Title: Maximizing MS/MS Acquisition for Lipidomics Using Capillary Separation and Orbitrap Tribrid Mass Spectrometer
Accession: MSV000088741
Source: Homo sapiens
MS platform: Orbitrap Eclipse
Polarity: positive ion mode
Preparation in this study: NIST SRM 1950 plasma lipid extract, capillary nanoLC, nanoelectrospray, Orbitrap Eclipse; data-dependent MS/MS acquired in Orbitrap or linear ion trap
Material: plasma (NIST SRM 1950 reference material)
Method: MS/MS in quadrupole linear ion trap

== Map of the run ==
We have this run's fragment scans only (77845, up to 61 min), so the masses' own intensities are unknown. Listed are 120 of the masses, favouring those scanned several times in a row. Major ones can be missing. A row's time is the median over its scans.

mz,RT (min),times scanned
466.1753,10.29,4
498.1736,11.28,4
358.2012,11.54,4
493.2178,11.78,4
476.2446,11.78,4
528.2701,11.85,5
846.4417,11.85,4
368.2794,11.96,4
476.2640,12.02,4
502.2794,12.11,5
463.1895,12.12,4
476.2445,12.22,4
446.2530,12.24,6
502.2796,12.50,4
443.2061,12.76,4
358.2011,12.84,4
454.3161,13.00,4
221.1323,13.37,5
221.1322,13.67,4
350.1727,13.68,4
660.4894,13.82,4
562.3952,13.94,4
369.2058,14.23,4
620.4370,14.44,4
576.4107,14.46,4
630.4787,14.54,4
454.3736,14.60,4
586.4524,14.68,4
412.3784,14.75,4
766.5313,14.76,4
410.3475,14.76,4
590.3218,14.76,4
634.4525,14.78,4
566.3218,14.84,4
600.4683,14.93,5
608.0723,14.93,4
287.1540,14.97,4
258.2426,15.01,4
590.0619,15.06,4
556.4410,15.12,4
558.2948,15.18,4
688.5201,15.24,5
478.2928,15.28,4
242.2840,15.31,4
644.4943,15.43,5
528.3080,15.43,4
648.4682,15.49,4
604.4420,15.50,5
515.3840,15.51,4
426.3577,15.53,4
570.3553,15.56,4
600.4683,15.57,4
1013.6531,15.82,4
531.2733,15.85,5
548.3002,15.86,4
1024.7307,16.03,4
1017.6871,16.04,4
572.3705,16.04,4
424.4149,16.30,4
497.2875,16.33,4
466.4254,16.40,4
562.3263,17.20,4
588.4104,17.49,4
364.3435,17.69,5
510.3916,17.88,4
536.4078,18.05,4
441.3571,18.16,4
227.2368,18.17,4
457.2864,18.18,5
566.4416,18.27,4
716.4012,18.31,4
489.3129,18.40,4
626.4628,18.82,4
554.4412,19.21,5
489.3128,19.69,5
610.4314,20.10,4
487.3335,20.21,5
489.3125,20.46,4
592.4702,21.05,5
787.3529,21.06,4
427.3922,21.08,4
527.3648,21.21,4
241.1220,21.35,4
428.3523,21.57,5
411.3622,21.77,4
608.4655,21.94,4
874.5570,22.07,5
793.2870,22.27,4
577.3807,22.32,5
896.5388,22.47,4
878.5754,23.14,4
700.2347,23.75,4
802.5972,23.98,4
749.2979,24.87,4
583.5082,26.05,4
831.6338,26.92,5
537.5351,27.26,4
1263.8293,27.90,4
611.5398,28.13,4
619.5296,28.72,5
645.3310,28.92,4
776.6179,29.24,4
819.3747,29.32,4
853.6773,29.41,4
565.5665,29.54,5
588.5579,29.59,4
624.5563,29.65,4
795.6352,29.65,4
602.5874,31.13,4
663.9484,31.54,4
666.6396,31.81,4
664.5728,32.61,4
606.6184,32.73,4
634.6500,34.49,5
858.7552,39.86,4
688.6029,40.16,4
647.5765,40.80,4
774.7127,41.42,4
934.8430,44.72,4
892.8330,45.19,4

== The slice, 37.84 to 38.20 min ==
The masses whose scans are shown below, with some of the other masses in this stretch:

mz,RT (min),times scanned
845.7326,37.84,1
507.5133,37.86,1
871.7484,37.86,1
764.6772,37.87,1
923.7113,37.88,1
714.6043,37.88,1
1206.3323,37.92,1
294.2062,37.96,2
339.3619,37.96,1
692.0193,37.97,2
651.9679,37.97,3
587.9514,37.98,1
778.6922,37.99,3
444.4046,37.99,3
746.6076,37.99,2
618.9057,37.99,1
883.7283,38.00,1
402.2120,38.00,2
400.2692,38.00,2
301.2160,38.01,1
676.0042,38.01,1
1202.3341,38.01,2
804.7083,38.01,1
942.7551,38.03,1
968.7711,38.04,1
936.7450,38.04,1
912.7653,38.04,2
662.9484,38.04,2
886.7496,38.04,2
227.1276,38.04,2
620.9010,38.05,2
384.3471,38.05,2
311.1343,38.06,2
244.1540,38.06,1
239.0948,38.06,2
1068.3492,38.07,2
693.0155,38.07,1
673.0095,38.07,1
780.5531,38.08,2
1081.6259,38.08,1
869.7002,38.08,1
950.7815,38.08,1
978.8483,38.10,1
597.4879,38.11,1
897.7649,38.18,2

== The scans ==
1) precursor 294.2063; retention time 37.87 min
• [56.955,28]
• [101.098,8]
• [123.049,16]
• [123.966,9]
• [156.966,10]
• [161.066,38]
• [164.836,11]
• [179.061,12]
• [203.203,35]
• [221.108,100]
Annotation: Best ion formula, uncertain: C17H28NO3+. Much of the strong signal is not assigned to this ion.

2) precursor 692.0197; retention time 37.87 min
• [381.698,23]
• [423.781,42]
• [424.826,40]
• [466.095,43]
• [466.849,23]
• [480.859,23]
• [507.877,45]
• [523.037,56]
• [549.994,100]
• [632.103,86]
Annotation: Reads as inorganic or metal-containing ion.

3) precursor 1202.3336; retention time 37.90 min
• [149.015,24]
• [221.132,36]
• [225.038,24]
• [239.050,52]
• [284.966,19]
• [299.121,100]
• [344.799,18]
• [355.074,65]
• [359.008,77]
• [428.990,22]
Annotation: Reads as siloxane background ion. This scan alone may not settle the call.

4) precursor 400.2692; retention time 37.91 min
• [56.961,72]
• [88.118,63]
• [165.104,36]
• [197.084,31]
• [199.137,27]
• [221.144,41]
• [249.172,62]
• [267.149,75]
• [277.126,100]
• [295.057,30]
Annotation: Best ion formula, uncertain: C21H38NO6+. This scan alone may not settle the call. Much of the strong signal is not assigned to this ion.

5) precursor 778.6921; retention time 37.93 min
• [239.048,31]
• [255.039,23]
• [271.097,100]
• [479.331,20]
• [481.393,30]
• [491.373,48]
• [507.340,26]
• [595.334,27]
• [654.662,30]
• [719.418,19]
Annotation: Best ion formula, uncertain: C48H92NO6+.

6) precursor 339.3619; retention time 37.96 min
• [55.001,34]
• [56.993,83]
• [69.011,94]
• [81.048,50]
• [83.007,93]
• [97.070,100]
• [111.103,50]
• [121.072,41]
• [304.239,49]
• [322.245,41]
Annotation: No formula scored well. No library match.

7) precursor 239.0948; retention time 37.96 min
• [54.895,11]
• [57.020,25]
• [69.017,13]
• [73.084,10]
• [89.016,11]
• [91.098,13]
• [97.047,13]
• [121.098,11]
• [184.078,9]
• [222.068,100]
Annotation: Neutral losses: NH3 to 222.068. No formula scored well. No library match.

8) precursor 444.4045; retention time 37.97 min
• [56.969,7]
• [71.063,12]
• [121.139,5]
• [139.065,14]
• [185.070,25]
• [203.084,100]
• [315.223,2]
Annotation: Composition C26H54NO4+; not identified further. This scan alone may not settle the call.

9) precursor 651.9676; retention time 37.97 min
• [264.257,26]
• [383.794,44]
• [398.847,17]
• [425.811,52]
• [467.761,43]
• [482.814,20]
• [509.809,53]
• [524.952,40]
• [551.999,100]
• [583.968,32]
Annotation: Reads as inorganic or metal-containing ion.

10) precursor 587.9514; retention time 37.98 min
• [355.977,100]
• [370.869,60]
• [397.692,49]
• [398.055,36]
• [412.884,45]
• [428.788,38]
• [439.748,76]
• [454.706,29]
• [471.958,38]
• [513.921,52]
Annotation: Reads as inorganic or metal-containing ion.

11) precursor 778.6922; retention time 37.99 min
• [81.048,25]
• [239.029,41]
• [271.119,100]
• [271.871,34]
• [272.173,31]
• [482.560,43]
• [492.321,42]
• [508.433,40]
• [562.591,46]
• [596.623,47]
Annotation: Best ion formula, uncertain: C48H92NO6+. Much of the strong signal is not assigned to this ion.

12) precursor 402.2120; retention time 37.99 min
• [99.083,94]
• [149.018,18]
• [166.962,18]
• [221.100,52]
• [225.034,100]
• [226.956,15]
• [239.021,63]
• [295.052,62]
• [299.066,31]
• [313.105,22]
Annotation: Reads as siloxane background ion. This scan alone may not settle the call.

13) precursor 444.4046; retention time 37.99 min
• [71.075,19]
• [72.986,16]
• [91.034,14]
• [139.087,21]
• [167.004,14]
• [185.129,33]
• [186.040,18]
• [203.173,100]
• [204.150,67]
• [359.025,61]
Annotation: Best ion formula, uncertain: C26H54NO4+. Much of the strong signal is not assigned to this ion.

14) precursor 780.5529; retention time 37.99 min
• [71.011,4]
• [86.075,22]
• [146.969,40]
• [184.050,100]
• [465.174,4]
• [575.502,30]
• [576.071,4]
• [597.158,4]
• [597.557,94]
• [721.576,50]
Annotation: Probably PC 34:2, C42H80NO8P, as [M+Na]+. This ion alone may not settle the call.
Assigned peaks: 575.502: C37H67O4+

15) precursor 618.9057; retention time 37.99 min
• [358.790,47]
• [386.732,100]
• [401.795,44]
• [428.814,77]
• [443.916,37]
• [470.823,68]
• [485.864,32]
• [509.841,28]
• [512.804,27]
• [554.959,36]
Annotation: Reads as inorganic or metal-containing ion.

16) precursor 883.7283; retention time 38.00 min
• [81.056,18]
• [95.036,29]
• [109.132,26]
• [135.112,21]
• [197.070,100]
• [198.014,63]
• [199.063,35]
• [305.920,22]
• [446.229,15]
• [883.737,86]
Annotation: No formula scored well. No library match.

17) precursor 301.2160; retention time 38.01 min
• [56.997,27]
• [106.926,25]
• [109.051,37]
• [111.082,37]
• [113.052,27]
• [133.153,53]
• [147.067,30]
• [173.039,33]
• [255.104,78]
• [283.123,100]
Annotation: No formula scored well. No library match.

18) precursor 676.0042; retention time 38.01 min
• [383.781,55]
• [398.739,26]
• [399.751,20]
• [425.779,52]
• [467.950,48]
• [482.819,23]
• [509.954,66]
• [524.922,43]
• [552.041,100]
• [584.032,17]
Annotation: Reads as inorganic or metal-containing ion.

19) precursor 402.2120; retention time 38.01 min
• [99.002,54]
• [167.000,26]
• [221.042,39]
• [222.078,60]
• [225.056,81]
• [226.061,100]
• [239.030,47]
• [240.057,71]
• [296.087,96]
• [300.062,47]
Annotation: Reads as siloxane background ion. This scan alone may not settle the call.

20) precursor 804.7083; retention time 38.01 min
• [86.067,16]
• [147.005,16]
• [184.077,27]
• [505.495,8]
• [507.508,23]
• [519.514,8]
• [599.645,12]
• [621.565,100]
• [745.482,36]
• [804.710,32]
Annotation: Best ion formula, uncertain: C50H94NO6+.

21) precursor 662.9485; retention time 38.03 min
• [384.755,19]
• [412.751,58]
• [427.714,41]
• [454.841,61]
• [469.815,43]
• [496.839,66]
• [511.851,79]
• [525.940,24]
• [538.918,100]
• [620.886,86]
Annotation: Reads as inorganic or metal-containing ion.

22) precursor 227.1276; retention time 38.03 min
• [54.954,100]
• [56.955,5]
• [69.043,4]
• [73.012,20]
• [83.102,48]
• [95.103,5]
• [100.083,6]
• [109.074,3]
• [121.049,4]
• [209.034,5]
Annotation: Composition C12H19O4+; not identified further. This scan alone may not settle the call. Much of the strong signal is not assigned to this ion.

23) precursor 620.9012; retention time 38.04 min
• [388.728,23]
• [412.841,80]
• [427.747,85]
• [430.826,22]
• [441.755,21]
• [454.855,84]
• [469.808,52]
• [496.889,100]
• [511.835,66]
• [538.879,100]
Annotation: Reads as inorganic or metal-containing ion.

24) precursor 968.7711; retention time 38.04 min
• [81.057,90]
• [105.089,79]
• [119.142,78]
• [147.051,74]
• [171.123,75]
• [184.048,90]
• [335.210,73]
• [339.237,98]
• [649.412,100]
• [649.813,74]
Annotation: Best ion formula, uncertain: C63H102NO6+. Much of the strong signal is not assigned to this ion.

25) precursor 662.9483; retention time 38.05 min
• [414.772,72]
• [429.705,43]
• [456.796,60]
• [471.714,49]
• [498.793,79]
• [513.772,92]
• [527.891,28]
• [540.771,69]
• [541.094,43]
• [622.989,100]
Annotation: Reads as inorganic or metal-containing ion.

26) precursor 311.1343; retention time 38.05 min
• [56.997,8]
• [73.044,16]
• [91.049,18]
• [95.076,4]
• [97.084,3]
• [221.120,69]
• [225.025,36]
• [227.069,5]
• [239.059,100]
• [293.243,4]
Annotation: Reads as siloxane background ion. This scan alone may not settle the call.

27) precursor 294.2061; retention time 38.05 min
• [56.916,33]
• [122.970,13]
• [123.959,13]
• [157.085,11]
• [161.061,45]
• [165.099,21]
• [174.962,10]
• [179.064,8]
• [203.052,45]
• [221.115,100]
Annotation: Best ion formula, uncertain: C17H28NO3+.

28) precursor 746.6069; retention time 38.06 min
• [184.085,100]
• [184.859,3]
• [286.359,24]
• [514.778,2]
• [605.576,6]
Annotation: Best ion formula, uncertain: C42H85NO7P+.

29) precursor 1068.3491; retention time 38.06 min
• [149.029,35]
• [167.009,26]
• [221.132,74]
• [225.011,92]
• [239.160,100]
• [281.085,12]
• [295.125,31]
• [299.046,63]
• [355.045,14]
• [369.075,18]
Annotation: Reads as siloxane background ion. This scan alone may not settle the call.

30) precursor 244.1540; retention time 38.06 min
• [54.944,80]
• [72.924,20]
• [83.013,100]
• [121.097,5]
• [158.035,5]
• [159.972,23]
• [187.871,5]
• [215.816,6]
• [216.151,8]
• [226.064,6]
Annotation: Best ion formula, uncertain: C12H22NO4+.

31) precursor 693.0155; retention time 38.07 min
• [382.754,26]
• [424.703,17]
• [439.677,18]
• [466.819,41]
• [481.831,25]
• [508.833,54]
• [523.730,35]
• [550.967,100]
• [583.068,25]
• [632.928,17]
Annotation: Reads as inorganic or metal-containing ion.

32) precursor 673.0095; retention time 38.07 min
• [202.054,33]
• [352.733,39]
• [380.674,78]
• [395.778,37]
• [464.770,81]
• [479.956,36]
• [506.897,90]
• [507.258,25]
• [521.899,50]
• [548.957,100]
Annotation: Reads as inorganic or metal-containing ion.

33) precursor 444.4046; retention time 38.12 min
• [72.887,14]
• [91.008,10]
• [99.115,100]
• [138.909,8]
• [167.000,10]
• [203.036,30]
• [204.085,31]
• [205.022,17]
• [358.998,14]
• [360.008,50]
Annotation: Best ion formula, uncertain: C26H54NO4+. Much of the strong signal is not assigned to this ion.

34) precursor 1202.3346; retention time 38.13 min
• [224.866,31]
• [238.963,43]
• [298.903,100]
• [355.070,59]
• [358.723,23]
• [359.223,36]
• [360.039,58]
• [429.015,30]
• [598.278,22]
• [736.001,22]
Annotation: Reads as siloxane background ion. This scan alone may not settle the call.

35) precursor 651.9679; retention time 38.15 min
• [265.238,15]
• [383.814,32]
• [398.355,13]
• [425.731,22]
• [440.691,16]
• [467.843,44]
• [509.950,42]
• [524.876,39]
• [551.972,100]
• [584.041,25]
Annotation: Reads as inorganic or metal-containing ion.

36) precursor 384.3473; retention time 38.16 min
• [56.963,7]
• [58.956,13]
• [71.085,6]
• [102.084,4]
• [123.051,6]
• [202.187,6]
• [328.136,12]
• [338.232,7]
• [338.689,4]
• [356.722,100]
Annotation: Best ion formula, uncertain: C23H46NO3+. Much of the strong signal is not assigned to this ion.

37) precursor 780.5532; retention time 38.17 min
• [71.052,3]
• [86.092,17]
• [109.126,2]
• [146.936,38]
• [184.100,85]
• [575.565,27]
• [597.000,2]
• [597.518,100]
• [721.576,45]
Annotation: Probably PC 34:2, C42H80NO8P, as [M+Na]+. This ion alone may not settle the call.
Assigned peaks: 597.518: C38H70NaO3+

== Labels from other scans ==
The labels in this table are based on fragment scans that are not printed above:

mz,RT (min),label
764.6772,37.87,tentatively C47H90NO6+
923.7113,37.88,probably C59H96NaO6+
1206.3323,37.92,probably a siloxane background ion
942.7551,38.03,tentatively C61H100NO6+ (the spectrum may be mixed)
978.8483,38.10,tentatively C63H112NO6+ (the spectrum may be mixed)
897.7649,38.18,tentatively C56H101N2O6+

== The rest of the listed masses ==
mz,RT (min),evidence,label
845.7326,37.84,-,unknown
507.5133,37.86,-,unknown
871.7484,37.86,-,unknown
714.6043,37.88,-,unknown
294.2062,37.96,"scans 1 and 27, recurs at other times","tentatively C17H28NO3+ (the spectrum may be mixed) (perhaps background, or a peak's tail)"
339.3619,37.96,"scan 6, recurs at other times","unknown (perhaps background, or a peak's tail)"
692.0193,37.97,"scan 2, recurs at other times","probably an inorganic or metal-containing ion (perhaps background, or a peak's tail)"
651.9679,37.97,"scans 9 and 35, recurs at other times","probably an inorganic or metal-containing ion (perhaps background, or a peak's tail)"
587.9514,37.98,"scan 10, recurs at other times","probably an inorganic or metal-containing ion (perhaps background, or a peak's tail)"
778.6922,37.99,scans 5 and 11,tentatively C48H92NO6+
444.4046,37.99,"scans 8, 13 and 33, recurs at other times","probably C26H54NO4+ (perhaps background, or a peak's tail)"
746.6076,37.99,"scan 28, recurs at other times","tentatively C42H85NO7P+ (perhaps background, or a peak's tail)"
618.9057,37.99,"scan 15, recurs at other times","probably an inorganic or metal-containing ion (perhaps background, or a peak's tail)"
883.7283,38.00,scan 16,unknown
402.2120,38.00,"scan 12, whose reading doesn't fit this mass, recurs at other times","unknown (perhaps background, or a peak's tail)"
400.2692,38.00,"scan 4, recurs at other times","tentatively C21H38NO6+ (the spectrum may be mixed) (perhaps background, or a peak's tail)"
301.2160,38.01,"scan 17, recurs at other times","unknown (perhaps background, or a peak's tail)"
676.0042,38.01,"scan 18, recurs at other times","probably an inorganic or metal-containing ion (perhaps background, or a peak's tail)"
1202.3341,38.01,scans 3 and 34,probably a siloxane background ion
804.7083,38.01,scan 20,tentatively C50H94NO6+
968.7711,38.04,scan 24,tentatively C63H102NO6+ (the spectrum may be mixed)
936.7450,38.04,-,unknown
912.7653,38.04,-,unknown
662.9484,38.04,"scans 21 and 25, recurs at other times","probably an inorganic or metal-containing ion (perhaps background, or a peak's tail)"
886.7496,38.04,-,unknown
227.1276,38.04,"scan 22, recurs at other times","probably C12H19O4+ (the spectrum may be mixed) (perhaps background, or a peak's tail)"
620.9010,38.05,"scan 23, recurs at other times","probably an inorganic or metal-containing ion (perhaps background, or a peak's tail)"
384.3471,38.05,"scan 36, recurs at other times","tentatively C23H46NO3+ (the spectrum may be mixed) (perhaps background, or a peak's tail)"
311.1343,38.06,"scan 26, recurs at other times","probably a siloxane background ion (perhaps background, or a peak's tail)"
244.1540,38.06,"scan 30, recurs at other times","tentatively C12H22NO4+ (perhaps background, or a peak's tail)"
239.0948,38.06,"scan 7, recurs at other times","unknown (perhaps background, or a peak's tail)"
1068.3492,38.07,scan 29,probably a siloxane background ion
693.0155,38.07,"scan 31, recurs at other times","probably an inorganic or metal-containing ion (perhaps background, or a peak's tail)"
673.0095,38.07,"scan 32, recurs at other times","probably an inorganic or metal-containing ion (perhaps background, or a peak's tail)"
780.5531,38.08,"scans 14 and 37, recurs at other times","likely PC 34:2, C42H80NO8P [M+Na]+ (perhaps background, or a peak's tail)"
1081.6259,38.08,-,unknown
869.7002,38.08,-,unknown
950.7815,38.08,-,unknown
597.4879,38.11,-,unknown